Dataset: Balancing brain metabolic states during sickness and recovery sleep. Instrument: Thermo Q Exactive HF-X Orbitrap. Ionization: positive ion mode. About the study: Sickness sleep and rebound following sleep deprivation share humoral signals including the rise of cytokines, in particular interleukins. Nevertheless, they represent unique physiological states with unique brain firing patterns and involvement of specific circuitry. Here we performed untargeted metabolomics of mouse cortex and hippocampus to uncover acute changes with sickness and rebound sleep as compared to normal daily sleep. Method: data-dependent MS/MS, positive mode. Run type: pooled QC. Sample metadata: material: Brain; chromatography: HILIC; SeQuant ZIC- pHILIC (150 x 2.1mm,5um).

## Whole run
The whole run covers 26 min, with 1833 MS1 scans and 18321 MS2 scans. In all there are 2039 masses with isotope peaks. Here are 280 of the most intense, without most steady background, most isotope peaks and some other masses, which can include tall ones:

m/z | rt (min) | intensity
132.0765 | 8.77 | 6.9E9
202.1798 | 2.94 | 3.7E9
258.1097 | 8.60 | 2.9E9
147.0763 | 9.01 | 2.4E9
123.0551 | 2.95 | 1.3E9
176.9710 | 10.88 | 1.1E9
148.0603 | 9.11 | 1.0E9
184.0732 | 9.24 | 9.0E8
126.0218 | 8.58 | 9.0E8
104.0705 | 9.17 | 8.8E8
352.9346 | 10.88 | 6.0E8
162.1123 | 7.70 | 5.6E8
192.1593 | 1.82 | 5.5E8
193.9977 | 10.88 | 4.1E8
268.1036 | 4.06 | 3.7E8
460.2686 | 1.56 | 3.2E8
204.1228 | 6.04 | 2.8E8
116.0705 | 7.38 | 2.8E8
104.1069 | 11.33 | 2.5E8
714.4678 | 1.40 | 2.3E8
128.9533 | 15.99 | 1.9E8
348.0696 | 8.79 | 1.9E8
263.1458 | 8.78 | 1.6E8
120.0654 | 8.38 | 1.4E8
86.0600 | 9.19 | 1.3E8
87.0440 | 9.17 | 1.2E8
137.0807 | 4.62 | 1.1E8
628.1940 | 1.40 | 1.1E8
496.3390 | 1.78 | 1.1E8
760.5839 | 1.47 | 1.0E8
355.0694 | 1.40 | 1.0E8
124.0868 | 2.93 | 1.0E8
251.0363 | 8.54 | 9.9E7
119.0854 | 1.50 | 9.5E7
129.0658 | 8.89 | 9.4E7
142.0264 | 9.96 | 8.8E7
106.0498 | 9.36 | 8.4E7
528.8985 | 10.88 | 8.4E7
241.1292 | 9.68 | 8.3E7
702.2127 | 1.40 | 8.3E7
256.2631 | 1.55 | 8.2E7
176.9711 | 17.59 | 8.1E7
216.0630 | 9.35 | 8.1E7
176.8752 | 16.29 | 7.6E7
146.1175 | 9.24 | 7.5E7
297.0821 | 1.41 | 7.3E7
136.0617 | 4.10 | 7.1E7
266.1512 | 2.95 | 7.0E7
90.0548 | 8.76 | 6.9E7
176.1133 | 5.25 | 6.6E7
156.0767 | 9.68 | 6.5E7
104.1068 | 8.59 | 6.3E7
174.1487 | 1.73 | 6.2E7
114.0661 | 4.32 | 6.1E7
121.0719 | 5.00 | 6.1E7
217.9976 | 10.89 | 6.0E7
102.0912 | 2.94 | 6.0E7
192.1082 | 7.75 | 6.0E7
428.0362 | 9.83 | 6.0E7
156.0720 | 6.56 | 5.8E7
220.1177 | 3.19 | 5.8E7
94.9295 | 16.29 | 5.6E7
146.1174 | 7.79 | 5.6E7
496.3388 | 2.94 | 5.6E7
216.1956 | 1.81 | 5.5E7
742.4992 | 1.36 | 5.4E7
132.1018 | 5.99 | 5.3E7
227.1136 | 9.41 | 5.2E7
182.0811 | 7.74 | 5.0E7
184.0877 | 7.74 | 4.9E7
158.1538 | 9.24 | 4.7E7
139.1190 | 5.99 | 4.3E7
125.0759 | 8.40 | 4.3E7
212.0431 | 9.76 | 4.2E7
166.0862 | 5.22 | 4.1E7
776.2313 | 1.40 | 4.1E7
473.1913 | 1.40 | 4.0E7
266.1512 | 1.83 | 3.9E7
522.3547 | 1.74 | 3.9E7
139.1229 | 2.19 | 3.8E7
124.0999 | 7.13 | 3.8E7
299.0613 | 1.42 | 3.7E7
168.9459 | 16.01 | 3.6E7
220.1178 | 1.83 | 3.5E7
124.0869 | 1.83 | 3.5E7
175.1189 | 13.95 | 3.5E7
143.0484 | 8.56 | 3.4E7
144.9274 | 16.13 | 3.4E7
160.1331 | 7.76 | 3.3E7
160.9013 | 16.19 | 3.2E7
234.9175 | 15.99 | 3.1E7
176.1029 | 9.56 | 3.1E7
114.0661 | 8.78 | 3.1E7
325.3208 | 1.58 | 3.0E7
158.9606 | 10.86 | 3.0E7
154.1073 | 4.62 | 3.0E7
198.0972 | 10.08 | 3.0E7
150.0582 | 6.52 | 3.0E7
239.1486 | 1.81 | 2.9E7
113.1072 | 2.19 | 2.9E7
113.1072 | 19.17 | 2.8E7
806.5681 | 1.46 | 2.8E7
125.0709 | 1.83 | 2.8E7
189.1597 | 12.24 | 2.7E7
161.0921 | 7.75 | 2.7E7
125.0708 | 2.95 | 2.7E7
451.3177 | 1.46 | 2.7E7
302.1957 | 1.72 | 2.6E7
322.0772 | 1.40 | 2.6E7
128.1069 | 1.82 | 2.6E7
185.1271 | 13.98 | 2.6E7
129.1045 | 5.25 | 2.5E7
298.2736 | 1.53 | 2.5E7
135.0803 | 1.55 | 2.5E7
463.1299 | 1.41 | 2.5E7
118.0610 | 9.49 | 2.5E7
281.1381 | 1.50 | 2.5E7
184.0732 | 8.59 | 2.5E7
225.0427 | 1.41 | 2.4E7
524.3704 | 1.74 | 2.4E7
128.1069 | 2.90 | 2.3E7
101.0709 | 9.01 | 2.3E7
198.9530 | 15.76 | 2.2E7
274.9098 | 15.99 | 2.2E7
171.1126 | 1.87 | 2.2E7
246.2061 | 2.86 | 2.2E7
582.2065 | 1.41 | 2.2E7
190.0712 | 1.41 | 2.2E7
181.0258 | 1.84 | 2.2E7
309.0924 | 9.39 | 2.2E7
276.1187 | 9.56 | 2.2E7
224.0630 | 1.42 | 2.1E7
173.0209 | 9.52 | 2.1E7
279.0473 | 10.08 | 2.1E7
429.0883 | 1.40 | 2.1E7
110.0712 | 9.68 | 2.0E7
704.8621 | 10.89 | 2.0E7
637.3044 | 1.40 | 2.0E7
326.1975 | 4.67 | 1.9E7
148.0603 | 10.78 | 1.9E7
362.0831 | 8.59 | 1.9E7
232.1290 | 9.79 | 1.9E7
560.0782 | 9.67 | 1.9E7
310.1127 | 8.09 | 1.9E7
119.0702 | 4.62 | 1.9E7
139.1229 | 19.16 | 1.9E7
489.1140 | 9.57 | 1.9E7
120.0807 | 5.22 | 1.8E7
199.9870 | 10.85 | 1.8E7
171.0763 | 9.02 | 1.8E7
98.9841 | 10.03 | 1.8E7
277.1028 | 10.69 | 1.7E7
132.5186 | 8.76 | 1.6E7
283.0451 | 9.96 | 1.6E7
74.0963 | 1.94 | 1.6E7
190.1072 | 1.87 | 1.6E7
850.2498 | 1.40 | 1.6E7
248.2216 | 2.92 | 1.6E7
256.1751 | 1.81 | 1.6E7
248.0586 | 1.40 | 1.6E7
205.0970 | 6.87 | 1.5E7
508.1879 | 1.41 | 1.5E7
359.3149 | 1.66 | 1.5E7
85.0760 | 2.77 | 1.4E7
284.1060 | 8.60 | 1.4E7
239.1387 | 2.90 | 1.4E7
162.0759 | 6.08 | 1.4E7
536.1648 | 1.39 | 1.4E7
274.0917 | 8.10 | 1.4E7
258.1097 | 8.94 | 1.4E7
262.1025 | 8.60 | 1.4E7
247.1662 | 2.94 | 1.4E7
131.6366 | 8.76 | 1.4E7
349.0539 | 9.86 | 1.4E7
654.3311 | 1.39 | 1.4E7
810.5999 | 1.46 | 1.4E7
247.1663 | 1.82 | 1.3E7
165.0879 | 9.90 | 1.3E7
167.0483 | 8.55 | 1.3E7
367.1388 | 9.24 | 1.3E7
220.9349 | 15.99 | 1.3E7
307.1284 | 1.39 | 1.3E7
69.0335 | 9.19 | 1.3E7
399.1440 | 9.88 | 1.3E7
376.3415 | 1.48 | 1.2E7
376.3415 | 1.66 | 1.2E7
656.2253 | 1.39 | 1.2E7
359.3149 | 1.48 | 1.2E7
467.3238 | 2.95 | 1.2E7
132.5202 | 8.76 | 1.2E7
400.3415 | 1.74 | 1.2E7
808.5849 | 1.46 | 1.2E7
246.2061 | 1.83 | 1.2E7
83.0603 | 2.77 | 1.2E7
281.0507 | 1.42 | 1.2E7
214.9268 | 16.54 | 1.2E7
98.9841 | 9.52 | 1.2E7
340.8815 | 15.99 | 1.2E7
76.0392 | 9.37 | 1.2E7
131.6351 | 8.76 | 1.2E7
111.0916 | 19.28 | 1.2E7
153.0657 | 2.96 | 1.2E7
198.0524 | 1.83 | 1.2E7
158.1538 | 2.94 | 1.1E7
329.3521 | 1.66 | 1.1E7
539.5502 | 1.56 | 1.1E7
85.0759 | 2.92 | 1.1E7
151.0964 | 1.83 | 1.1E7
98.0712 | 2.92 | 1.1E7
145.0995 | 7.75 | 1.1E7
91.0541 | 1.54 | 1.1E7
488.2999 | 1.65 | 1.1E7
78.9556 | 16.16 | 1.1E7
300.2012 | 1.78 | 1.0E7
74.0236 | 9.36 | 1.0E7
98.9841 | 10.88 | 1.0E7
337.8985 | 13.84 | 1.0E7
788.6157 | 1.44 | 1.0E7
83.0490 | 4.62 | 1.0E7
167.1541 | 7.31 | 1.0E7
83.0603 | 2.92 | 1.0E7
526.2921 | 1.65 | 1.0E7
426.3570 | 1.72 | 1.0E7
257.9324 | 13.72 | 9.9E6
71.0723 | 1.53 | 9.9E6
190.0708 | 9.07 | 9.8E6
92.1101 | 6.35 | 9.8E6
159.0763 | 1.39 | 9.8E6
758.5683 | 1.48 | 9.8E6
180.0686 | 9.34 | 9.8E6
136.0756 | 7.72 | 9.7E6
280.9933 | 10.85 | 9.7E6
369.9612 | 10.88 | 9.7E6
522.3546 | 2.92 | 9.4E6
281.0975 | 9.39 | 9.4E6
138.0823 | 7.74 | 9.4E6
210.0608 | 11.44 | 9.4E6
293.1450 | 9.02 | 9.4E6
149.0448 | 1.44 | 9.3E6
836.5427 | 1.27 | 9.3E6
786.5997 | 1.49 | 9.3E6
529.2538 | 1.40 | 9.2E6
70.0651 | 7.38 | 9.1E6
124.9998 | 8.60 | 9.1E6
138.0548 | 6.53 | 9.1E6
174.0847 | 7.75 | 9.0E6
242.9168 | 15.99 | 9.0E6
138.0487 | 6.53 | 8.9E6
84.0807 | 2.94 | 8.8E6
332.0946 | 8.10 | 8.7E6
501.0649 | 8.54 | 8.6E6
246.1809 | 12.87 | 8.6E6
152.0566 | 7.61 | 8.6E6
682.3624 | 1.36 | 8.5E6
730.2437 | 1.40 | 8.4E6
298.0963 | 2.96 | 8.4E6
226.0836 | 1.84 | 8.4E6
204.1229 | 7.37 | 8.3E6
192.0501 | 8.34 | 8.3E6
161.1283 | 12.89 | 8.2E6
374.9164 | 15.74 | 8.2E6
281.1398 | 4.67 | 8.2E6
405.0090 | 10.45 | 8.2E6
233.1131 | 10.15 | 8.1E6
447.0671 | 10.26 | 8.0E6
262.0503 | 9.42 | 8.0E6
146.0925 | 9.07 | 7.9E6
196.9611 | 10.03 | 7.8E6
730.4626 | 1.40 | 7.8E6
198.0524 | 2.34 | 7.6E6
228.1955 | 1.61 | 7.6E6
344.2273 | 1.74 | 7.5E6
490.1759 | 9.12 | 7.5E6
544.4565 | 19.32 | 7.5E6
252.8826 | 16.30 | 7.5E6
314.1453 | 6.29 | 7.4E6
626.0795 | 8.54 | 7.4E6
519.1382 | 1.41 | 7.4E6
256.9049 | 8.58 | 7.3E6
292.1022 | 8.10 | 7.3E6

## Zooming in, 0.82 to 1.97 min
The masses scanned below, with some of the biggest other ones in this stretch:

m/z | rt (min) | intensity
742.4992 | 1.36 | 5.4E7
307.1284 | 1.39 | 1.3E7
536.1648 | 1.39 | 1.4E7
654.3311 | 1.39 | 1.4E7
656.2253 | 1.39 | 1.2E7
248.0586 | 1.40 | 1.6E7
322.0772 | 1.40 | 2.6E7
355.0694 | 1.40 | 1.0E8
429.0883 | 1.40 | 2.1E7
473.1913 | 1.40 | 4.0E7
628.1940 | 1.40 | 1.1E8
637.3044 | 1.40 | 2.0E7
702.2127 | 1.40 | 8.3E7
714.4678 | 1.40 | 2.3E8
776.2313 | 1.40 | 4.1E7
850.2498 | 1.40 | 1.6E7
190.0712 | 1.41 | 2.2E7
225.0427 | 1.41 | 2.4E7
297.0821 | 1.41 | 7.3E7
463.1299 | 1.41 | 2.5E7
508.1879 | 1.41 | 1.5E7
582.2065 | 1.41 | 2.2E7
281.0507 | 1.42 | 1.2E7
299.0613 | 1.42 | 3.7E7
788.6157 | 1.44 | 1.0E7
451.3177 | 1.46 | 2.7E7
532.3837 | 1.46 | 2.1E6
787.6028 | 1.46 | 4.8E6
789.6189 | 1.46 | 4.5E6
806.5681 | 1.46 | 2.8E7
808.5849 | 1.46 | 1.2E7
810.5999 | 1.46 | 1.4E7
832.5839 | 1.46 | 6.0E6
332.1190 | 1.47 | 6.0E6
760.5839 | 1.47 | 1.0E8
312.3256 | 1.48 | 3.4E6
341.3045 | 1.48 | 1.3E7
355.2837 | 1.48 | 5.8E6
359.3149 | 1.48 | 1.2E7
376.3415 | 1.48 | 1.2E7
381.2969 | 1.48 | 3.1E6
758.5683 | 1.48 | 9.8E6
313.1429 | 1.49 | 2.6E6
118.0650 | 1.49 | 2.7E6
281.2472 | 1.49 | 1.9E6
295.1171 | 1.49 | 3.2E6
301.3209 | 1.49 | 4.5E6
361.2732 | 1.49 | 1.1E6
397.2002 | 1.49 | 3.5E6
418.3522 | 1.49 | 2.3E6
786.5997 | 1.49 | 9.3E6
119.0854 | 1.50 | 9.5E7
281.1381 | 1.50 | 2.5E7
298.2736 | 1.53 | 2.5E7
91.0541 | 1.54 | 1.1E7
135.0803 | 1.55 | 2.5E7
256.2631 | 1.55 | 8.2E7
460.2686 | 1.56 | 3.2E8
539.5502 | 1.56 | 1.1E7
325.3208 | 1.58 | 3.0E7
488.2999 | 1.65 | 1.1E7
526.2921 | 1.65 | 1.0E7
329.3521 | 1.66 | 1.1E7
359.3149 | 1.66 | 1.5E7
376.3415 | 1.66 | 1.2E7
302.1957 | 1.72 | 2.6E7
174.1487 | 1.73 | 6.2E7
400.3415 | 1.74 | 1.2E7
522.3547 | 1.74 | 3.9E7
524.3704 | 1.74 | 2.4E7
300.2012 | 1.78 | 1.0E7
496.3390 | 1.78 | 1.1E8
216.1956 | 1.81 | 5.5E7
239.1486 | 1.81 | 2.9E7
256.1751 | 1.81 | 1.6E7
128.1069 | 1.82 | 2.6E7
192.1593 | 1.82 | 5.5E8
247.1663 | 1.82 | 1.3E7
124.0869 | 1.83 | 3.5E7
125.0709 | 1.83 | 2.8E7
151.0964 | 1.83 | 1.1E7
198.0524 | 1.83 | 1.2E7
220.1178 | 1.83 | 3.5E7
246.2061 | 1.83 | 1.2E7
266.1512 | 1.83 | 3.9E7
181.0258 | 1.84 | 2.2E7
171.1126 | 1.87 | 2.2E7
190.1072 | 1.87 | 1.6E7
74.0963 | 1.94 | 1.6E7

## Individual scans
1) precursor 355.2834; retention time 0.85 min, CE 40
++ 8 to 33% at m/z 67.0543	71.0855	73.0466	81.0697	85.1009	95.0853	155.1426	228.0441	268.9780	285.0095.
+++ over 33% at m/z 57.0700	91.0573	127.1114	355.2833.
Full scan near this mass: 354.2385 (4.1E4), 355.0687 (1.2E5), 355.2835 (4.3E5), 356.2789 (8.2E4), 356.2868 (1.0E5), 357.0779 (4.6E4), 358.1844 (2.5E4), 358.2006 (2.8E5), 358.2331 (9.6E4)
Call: Tentative composition C21H39O4+.
Annotated peaks: 355.2833 precursor; 155.1426 C10H19O+; 127.1114 C8H15O+; 95.0853 C7H11+; 85.1009 C6H13+; 81.0697 C6H9+; 71.0855 C5H11+; 67.0543 C5H7+; 57.0700 C4H9+

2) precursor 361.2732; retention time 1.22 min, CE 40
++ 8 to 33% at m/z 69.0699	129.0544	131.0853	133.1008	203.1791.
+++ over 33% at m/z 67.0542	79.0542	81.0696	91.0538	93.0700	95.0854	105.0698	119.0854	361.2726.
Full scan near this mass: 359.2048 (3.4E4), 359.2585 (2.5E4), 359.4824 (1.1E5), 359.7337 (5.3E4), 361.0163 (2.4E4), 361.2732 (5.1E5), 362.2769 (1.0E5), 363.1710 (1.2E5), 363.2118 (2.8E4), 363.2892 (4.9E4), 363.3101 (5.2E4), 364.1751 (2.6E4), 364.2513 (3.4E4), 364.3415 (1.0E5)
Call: Ion formula C23H37O3+; adduct and structure open.
Annotated peaks: 361.2726 precursor; 203.1791 C15H23+ (C8H14O3 lost); 133.1008 C10H13+; 131.0853 C10H11+; 129.0544 C6H9O3+; 119.0854 C9H11+; 105.0698 C8H9+; 95.0854 C7H11+; 93.0700 C7H9+; 91.0538 C7H7+; 81.0696 C6H9+; 79.0542 C6H7+; 69.0699 C5H9+; 67.0542 C5H7+

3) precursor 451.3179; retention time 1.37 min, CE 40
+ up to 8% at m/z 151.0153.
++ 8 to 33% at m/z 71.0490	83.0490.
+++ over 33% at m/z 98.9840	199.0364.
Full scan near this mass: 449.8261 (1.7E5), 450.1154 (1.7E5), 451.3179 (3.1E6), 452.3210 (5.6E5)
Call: Formula candidates: C23H48O6P+, score 0.85; C28H44NaO3+, score 0.08. If right, neutral C23H47O6P, [M+H]+. Under C23H48O6P+: assigned product ions: 199.0364 C5H12O6P+, 151.0153 C4H8O4P+, 98.9840 H4O4P+, 83.0490 C5H7O+, 71.0490 C4H7O+.

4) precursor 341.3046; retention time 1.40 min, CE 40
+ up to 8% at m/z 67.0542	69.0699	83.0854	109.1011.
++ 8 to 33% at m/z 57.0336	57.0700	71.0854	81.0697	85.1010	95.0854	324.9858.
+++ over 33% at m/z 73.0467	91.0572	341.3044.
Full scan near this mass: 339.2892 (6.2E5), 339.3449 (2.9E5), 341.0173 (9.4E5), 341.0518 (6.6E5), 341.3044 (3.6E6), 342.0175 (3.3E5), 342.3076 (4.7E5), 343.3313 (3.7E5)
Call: Ion formula C21H41O3+; adduct and structure open. May be an in-source fragment. Much of the strong signal is not assigned to this ion.

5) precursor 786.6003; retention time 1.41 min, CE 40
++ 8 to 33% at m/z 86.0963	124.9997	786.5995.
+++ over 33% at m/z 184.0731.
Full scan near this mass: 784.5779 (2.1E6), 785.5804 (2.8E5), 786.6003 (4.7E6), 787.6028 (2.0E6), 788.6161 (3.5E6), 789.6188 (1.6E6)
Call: Level 3: PC 36:2 | C44H84NO8P | [M+H]+.
Annotated peaks: 786.5995 precursor; 184.0731 C5H15NO4P+; 124.9997 C2H6O4P+; 86.0963 C5H12N+

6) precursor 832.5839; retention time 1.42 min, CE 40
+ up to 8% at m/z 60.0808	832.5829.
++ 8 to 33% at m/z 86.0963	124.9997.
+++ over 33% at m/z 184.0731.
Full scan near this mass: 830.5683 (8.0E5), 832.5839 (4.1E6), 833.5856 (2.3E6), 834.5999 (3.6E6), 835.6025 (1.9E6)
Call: Lipid: PC 40:7 (C48H82NO8P, [M+H]+).
Annotated peaks: 832.5829 precursor; 184.0731 C5H15NO4P+; 124.9997 C2H6O4P+; 86.0963 C5H12N+

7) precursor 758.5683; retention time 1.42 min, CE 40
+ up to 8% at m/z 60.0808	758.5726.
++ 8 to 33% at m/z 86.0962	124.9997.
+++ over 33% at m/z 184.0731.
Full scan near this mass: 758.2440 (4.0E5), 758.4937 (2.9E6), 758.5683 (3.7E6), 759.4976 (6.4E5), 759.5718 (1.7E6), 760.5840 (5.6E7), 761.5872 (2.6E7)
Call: Level 3: PC 34:2 | C42H80NO8P | [M+H]+.
Annotated peaks: 758.5726 precursor; 184.0731 C5H15NO4P+; 124.9997 C2H6O4P+; 86.0962 C5H12N+; 60.0808 C3H10N+

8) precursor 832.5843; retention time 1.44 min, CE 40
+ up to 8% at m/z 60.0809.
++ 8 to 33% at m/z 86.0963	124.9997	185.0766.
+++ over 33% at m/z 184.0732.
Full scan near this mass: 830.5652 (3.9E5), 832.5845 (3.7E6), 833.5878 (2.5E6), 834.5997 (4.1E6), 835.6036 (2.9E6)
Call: [M+H]+ of PC 40:7, C48H82NO8P (rule-based lipid annotation).
Annotated peaks: 184.0732 C5H15NO4P+; 124.9997 C2H6O4P+; 86.0963 C5H12N+

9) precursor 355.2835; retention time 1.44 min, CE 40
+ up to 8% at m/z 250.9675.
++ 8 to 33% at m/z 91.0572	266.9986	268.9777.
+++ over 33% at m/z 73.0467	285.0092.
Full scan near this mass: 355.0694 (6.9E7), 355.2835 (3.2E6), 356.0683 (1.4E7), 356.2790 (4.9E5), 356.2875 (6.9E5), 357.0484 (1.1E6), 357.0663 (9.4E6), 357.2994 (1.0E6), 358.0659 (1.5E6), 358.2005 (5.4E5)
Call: Reads as siloxane background ion. The spectrum may be mixed.

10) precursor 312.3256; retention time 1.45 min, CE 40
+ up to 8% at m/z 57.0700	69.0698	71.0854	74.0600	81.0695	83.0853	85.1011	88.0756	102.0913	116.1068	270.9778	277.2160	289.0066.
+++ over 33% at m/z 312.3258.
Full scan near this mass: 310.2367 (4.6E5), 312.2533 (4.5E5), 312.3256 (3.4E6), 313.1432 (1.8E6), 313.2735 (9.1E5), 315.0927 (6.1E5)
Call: Tentatively Icosanamide, CCCCCCCCCCCCCCCCCCCC(N)=O or a related isomer (C20H41NO, [M+H]+). Likely class: Fatty Acyls.
Annotated peaks: 312.3258 precursor; 116.1068 C6H14NO+ (C14H28 lost); 102.0913 C5H12NO+; 88.0756 C4H10NO+; 85.1011 C6H13+; 83.0853 C6H11+; 81.0695 C6H9+; 74.0600 C3H8NO+; 71.0854 C5H11+; 69.0698 C5H9+; 57.0700 C4H9+
Chance of each structure for C20H41NO [M+H]+: Icosanamide, CCCCCCCCCCCCCCCCCCCC(N)=O 35%; other 65%

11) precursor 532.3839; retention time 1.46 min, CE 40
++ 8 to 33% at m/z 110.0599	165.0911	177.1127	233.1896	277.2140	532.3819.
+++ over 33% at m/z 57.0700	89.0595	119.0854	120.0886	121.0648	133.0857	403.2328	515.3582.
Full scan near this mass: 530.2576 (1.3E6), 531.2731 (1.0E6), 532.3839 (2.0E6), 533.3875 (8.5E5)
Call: Likely CC(C)(C)CC(C)(C)c1ccc(OCCOCCOCCOCCOCCOCCOCCO)cc1 (C28H50O8, [M+NH4]+). Likely class: Benzene and substituted derivatives.
Annotated peaks: 532.3819 precursor; 515.3582 C28H51O8+ (NH3 lost); 403.2328 C20H35O8+ (C8H19N lost); 233.1896 C16H25O+; 165.0911 C10H13O2+; 121.0648 C8H9O+; 119.0854 C9H11+; 57.0700 C4H9+
Chance of each structure for C28H50O8 [M+NH4]+: CC(C)(C)CC(C)(C)c1ccc(OCCOCCOCCOCCOCCOCCOCCO)cc1 75%; other 25%

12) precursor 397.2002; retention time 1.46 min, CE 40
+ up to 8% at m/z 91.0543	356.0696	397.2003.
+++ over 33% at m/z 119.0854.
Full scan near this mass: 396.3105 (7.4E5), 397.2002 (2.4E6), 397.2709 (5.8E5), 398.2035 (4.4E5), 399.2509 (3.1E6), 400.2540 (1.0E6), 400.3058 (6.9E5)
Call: Ion formula C24H29O5+; adduct and structure open.
Annotated peaks: 397.2003 precursor; 119.0854 C9H11+
Chance of each structure for C24H30O6 [M+H-H2O]+: Dimethyldibenzylidene sorbitol, Cc1ccc(C2OC3COC(c4ccc(C)c(C)c4)OC3C(C(O)CO)O2)cc1C 21%; Cc1ccc(C)c(C2OC3COC(c4cc(C)ccc4C)OC3C(C(O)CO)O2)c1 7%; other 72%

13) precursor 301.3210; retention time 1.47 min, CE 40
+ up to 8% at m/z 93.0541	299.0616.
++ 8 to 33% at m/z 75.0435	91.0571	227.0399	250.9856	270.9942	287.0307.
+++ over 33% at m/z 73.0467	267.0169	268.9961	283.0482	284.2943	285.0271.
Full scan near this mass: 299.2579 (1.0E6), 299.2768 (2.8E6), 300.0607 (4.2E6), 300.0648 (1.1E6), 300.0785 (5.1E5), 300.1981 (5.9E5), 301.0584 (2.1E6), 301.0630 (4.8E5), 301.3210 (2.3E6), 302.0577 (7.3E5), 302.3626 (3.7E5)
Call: Ion C18H41N2O+, likely [M+NH4]+ of C18H37NO; structure open. The spectrum may be mixed.

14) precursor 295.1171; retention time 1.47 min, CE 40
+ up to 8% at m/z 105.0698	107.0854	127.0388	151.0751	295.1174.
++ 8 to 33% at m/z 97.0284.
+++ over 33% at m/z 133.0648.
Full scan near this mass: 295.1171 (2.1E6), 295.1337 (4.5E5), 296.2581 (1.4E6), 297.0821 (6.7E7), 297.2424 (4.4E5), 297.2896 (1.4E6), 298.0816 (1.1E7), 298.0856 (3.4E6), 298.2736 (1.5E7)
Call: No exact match. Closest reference: Glucopyranose, 1-O-[(2E)-3-(2-hydroxyphenyl)-1-oxo-2-propen-1-yl]-, O=C(C=Cc1ccccc1O)OC1OC(CO)C(O)C(O)C1O ([M+H-H2O]+ 309.0969), shifted by -13.9793 (+H2 -O). (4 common, 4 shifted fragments) Ion formula C15H19O6+. Treat the relationship as a lead only.
Annotated peaks: 295.1174 precursor; 151.0751 C9H11O2+ (C6H8O4 lost); 133.0648 C9H9O+ (C6H10O5 lost); 105.0698 C8H9+ (C7H10O6 lost)

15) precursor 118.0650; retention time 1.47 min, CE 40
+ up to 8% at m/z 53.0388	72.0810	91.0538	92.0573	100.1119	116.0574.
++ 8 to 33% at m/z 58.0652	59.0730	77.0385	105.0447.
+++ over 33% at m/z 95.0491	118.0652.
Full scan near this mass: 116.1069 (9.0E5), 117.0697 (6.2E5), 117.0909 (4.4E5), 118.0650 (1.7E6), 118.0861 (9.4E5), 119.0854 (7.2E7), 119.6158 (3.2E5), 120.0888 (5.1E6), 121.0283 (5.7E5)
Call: Ion formula C8H8N+; adduct and structure open.

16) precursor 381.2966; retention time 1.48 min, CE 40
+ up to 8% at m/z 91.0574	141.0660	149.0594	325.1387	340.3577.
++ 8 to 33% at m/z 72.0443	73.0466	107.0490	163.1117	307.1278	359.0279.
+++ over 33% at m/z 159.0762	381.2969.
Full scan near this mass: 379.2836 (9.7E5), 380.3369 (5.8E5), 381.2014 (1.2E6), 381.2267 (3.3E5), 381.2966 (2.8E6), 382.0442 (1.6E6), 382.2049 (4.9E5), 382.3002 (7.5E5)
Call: Ion formula C21H42NaO4+; adduct and structure open. This ion alone may not settle the call. Much of the strong signal is not assigned to this ion.

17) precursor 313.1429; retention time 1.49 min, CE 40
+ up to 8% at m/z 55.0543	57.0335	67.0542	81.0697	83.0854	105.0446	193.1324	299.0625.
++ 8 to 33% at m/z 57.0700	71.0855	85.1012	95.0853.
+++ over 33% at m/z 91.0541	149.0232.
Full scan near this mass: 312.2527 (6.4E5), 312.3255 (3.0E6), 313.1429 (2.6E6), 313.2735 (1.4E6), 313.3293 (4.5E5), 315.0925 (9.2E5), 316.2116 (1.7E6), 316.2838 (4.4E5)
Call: Likely Benzyl butyl phthalate, CCCCOC(=O)c1ccccc1C(=O)OCc1ccccc1 or a close isomer (C19H20O4, [M+H]+). Likely class: Benzene and substituted derivatives.
Annotated peaks: 149.0232 C8H5O3+ (C11H16O lost); 95.0853 C7H11+; 91.0541 C7H7+; 85.1012 C6H13+; 83.0854 C6H11+; 81.0697 C6H9+; 71.0855 C5H11+; 67.0542 C5H7+; 57.0700 C4H9+; 57.0335 C3H5O+; 55.0543 C4H7+
Chance of each structure for C19H20O4 [M+H]+: Benzyl butyl phthalate, CCCCOC(=O)c1ccccc1C(=O)OCc1ccccc1 35%; other 65%

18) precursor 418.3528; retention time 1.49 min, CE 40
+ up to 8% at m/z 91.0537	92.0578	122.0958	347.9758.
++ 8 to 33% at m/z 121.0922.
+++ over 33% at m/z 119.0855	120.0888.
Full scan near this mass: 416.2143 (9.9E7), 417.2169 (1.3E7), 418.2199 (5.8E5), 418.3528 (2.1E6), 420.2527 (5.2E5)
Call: Fragments with one fitting formula: 119.0855 C9H11+, 91.0537 C7H7+.

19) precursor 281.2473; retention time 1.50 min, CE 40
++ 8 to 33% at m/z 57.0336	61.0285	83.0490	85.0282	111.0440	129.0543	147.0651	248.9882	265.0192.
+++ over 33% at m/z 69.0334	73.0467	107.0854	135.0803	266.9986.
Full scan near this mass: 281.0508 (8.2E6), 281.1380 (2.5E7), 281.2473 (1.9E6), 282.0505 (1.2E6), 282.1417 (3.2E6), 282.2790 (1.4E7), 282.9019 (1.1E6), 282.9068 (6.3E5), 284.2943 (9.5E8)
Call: Tentative composition C18H33O2+. The spectrum may be mixed.
Annotated peaks: 135.0803 C9H11O+; 111.0440 C6H7O2+ (C12H26 lost); 107.0854 C8H11+ (C10H22O2 lost); 85.0282 C4H5O2+ (C14H28 lost); 83.0490 C5H7O+ (C13H26O lost); 69.0334 C4H5O+; 61.0285 C2H5O2+; 57.0336 C3H5O+

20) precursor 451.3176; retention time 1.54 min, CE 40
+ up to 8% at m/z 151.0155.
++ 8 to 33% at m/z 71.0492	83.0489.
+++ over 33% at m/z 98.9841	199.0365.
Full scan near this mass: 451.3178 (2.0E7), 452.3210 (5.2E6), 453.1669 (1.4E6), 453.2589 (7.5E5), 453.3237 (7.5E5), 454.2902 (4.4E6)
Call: Formula candidates: C23H48O6P+, score 0.88; C28H44NaO3+, score 0.10. If right, neutral C23H47O6P, [M+H]+. Under C23H48O6P+: fragment formulas: 199.0365 C5H12O6P+, 98.9841 H4O4P+, 83.0489 C5H7O+, 71.0492 C4H7O+.

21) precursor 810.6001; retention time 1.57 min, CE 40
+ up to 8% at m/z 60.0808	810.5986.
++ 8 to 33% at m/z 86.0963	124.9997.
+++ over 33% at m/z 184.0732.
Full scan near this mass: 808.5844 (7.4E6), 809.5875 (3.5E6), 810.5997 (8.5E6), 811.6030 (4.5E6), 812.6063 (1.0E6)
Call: Tentative composition C44H86NNaO8P+. Likely class: Glycerophospholipids. This ion alone may not settle the call.
Annotated peaks: 810.5986 precursor; 86.0963 C5H12N+

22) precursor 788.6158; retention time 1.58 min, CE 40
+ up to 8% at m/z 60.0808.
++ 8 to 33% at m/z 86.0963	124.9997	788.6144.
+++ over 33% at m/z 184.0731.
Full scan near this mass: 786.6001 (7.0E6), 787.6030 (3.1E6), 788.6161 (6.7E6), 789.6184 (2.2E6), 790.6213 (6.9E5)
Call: Comes out with scan 21, and the two masses fit one molecule, C44H86NO8P, as [M+Na]+ there and [M+H]+ here. [M+H]+ of PC 36:1, C44H86NO8P (rule-based lipid annotation).
Annotated peaks: 788.6144 precursor; 184.0731 C5H15NO4P+; 124.9997 C2H6O4P+; 86.0963 C5H12N+

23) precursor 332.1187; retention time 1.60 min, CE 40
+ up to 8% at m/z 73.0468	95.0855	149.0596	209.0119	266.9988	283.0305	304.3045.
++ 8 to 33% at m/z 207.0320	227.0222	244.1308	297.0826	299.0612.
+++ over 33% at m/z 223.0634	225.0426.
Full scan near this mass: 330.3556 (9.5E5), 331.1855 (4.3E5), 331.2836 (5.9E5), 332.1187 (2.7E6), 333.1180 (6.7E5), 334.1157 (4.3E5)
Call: Reads as siloxane background ion.

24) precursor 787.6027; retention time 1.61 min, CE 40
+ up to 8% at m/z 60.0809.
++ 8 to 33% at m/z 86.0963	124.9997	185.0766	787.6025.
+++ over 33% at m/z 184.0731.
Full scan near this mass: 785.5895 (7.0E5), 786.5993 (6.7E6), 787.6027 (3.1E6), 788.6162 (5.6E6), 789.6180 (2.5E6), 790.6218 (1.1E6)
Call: Ion formula C44H85NO8P+; adduct and structure open. Likely class: Glycerophospholipids. What was isolated is the M+1 isotope of that ion.

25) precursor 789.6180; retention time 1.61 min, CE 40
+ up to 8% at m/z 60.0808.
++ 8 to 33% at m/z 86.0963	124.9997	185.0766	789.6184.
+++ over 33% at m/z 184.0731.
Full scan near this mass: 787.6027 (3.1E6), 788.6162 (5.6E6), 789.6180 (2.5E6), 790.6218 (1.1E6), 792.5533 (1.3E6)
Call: [M+H]+ of PC 36:1, C44H86NO8P. What was isolated is the M+1 isotope of that ion.

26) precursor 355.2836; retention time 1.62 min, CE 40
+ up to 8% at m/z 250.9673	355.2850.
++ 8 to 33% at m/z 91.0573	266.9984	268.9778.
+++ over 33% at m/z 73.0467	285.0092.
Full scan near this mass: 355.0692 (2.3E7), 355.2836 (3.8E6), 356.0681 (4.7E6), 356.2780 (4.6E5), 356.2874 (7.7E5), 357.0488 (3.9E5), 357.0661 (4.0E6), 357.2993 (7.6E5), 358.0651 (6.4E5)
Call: Reads as siloxane background ion. The spectrum may be mixed.

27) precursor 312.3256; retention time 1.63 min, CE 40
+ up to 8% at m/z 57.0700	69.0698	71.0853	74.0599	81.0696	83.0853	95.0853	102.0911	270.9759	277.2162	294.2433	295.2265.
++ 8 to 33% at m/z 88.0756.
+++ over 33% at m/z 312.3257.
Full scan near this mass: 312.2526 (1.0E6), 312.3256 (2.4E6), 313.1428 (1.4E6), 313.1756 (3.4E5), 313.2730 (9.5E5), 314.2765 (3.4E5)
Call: Tentatively Icosanamide, CCCCCCCCCCCCCCCCCCCC(N)=O or a related isomer (C20H41NO, [M+H]+). Likely class: Fatty Acyls.
Annotated peaks: 312.3257 precursor; 102.0911 C5H12NO+; 95.0853 C7H11+; 88.0756 C4H10NO+; 83.0853 C6H11+; 81.0696 C6H9+; 74.0599 C3H8NO+; 71.0853 C5H11+; 69.0698 C5H9+; 57.0700 C4H9+
Chance of each structure for C20H41NO [M+H]+: Icosanamide, CCCCCCCCCCCCCCCCCCCC(N)=O 34%; other 66%

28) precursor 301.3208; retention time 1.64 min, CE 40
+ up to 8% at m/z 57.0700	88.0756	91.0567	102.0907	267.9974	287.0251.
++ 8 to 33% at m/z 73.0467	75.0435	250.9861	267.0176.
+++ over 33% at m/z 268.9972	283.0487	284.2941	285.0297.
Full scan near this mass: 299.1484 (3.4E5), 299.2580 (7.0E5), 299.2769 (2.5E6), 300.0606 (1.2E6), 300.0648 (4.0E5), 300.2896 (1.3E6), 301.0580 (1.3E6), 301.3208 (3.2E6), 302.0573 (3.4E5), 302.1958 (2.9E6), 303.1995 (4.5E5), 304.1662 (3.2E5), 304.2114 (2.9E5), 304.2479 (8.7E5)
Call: Ion C18H41N2O+, likely [M+NH4]+ of C18H37NO; structure open.

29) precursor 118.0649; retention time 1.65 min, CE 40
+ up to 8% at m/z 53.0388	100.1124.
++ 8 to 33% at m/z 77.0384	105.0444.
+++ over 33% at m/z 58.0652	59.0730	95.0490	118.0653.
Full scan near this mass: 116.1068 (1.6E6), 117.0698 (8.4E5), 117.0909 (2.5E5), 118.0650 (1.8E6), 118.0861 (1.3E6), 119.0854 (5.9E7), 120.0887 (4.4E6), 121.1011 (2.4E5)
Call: Ion formula C8H8N+; adduct and structure open.

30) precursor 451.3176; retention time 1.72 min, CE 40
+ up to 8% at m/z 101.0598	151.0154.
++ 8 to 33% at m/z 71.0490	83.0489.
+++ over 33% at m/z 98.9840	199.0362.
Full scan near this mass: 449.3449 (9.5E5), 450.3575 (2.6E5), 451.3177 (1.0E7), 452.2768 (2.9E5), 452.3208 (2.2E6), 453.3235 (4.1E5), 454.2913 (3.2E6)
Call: Formula candidates: C23H48O6P+, score 0.88. If right, neutral C23H47O6P, [M+H]+. Under C23H48O6P+: peaks explained: 199.0362 C5H12O6P+, 98.9840 H4O4P+, 83.0489 C5H7O+, 71.0490 C4H7O+.

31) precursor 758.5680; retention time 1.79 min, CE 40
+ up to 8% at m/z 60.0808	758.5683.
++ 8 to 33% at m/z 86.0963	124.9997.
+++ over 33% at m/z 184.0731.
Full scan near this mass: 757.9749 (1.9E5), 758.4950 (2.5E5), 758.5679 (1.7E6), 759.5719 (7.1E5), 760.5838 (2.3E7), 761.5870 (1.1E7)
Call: PC 34:2, C42H80NO8P, [M+H]+; phosphatidylcholine by its class-specific fragments.
Annotated peaks: 758.5683 precursor; 184.0731 C5H15NO4P+; 124.9997 C2H6O4P+; 86.0963 C5H12N+

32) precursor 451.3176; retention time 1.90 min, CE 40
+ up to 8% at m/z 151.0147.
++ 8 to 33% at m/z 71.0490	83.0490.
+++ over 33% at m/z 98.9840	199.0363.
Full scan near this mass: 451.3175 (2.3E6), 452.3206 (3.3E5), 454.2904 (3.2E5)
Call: Formula candidates: C23H48O6P+, score 0.83. If right, neutral C23H47O6P, [M+H]+. Under C23H48O6P+: fragment formulas: 199.0363 C5H12O6P+, 98.9840 H4O4P+, 83.0490 C5H7O+, 71.0490 C4H7O+.

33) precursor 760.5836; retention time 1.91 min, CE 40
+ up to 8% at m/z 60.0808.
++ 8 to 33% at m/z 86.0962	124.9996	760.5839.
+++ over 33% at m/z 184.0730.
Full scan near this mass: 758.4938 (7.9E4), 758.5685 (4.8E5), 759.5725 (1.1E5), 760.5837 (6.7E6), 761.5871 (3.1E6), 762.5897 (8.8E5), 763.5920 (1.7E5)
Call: [M+H]+ of PC 34:1, C42H82NO8P (rule-based lipid annotation). Only the total of carbons and double bonds is known.
Annotated peaks: 760.5839 precursor; 184.0730 C5H15NO4P+; 124.9996 C2H6O4P+; 86.0962 C5H12N+

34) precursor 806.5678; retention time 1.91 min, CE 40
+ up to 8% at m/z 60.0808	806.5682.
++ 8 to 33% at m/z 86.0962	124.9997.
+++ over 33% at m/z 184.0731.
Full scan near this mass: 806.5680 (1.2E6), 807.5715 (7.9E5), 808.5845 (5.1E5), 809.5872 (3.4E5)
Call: [M+H]+ of PC 38:6, C46H80NO8P (rule-based lipid annotation). Sum composition; the individual chains are not resolved.
Annotated peaks: 806.5682 precursor; 184.0731 C5H15NO4P+; 124.9997 C2H6O4P+; 86.0962 C5H12N+

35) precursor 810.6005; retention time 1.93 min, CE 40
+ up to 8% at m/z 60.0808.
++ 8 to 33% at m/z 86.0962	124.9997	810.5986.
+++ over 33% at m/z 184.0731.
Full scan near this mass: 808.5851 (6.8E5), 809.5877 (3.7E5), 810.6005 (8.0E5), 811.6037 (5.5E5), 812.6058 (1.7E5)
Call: This mass peaks at the same time as that of scan 22, and the two masses fit one molecule, C44H86NO8P, as [M+H]+ there and [M+Na]+ here. Going by this scan only: PC 38:4, C46H84NO8P, [M+H]+; phosphatidylcholine by its class-specific fragments.
Annotated peaks: 810.5986 precursor; 184.0731 C5H15NO4P+; 124.9997 C2H6O4P+; 86.0962 C5H12N+

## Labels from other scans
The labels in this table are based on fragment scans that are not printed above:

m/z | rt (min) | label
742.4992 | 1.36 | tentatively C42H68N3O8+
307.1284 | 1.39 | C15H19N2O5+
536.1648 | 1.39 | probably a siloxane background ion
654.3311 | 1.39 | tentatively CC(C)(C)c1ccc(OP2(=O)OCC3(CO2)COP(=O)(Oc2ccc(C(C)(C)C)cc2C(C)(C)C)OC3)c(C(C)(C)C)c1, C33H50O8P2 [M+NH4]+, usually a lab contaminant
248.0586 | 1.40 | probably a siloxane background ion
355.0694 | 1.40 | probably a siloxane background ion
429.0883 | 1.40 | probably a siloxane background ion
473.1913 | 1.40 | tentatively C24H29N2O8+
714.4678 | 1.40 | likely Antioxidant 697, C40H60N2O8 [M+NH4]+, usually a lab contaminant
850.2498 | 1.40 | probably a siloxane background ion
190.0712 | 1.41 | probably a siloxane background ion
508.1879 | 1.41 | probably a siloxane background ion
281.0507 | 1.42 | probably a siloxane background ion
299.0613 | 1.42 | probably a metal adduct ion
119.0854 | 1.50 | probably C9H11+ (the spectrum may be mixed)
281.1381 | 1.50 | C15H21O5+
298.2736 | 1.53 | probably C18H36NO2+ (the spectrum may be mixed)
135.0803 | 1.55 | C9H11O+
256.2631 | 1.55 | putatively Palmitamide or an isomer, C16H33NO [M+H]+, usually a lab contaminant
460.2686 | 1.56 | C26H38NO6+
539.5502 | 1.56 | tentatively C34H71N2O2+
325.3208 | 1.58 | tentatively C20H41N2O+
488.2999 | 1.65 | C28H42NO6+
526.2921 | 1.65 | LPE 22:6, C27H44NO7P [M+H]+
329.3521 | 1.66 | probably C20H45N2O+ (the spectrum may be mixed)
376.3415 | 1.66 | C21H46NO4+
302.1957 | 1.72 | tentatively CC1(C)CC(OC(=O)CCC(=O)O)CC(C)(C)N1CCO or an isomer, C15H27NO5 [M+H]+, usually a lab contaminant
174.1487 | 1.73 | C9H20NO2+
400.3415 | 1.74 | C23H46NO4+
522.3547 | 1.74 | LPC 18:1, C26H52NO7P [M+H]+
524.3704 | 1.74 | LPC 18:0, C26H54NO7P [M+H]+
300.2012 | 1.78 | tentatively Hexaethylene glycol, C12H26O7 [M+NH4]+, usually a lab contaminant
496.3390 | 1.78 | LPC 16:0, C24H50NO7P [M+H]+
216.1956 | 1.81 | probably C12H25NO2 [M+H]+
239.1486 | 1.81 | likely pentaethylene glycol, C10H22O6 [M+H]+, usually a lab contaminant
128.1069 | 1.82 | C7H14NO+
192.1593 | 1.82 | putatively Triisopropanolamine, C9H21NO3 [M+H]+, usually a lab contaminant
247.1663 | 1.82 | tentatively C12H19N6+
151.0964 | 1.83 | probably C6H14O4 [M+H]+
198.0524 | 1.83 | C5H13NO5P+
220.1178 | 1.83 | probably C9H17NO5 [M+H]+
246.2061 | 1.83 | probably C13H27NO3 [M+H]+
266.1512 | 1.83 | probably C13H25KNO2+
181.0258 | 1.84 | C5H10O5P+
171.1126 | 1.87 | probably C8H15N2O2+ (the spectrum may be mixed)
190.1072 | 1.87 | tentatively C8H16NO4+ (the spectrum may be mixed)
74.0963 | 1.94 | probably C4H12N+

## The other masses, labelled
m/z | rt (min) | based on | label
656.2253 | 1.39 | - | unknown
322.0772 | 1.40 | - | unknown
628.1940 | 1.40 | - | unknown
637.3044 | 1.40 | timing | probably [M+H]+ of the molecule that gives 654.3311 (C33H50O8P2), usually a lab contaminant
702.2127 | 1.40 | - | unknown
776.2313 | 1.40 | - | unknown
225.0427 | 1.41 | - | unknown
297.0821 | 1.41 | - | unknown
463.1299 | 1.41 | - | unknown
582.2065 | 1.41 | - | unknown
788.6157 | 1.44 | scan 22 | PC 36:1, C44H86NO8P [M+H]+
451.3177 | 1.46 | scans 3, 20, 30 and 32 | unknown
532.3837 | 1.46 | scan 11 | likely CC(C)(C)CC(C)(C)c1ccc(OCCOCCOCCOCCOCCOCCOCCO)cc1, C28H50O8 [M+NH4]+, usually a lab contaminant
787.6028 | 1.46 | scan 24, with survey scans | probably an isotope peak of 786.5997
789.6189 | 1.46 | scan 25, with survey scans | probably an isotope peak of 788.6157
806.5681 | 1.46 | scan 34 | PC 38:6, C46H80NO8P [M+H]+
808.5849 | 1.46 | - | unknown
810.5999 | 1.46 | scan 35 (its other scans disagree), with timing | PC 38:4, C46H84NO8P [M+H]+, though it may just be [M+Na]+ of the molecule that gives 788.6157 (PC 36:1)
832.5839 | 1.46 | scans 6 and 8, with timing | PC 40:7, C48H82NO8P [M+H]+, though it may just be [M+Na]+ of the molecule that gives 810.5999 (PC 38:4)
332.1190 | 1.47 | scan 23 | probably a siloxane background ion
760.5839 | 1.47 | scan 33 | PC 34:1, C42H82NO8P [M+H]+
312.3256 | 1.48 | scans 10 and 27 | tentatively Icosanamide or an isomer, C20H41NO [M+H]+
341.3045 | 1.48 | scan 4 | probably C21H41O3+ (the spectrum may be mixed)
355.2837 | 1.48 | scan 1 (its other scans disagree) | tentatively C21H39O4+
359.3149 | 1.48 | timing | probably [M+H]+ of the molecule that gives 381.2969 (C21H42O4)
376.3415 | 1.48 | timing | probably [M+NH4]+ of the molecule that gives 381.2969 (C21H42O4)
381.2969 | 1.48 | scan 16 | probably C21H42NaO4+ (the spectrum may be mixed), which with 359.3149 and 376.3415 fits [M+Na]+ of C21H42O4
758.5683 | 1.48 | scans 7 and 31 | PC 34:2, C42H80NO8P [M+H]+
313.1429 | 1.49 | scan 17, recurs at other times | likely Benzyl butyl phthalate or an isomer, C19H20O4 [M+H]+, usually a lab contaminant (perhaps background, or a peak's tail)
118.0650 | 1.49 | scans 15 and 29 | probably C8H8N+
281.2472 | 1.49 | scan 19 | tentatively C18H33O2+ (the spectrum may be mixed)
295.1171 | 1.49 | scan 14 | C15H19O6+
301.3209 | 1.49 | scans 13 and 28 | probably C18H37NO [M+NH4]+ (the spectrum may be mixed)
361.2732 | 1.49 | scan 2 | C23H37O3+
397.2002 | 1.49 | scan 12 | C24H29O5+
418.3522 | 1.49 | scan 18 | unknown
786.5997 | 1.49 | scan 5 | PC 36:2, C44H84NO8P [M+H]+
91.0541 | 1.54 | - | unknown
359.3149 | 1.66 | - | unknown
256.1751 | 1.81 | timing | probably [M+NH4]+ of the molecule that gives 239.1486 (likely pentaethylene glycol), usually a lab contaminant
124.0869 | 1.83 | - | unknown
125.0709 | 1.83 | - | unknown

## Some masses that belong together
- At 1.39 min, 2 masses probably come from one molecule, tentatively CC(C)(C)c1ccc(OP2(=O)OCC3(CO2)COP(=O)(Oc2ccc(C(C)(C)C)cc2C(C)(C)C)OC3)c(C(C)(C)C)c1 (C33H50O8P2), usually a lab contaminant: 654.3311 [M+NH4]+ and 637.3044 [M+H]+.
- At 1.48 min, 3 masses probably come from one molecule, C21H42O4: 381.2969 [M+Na]+, 359.3149 [M+H]+ and 376.3415 [M+NH4]+.
- At 1.81 min, 2 masses probably come from one molecule, likely pentaethylene glycol (C10H22O6), usually a lab contaminant: 239.1486 [M+H]+ and 256.1751 [M+NH4]+.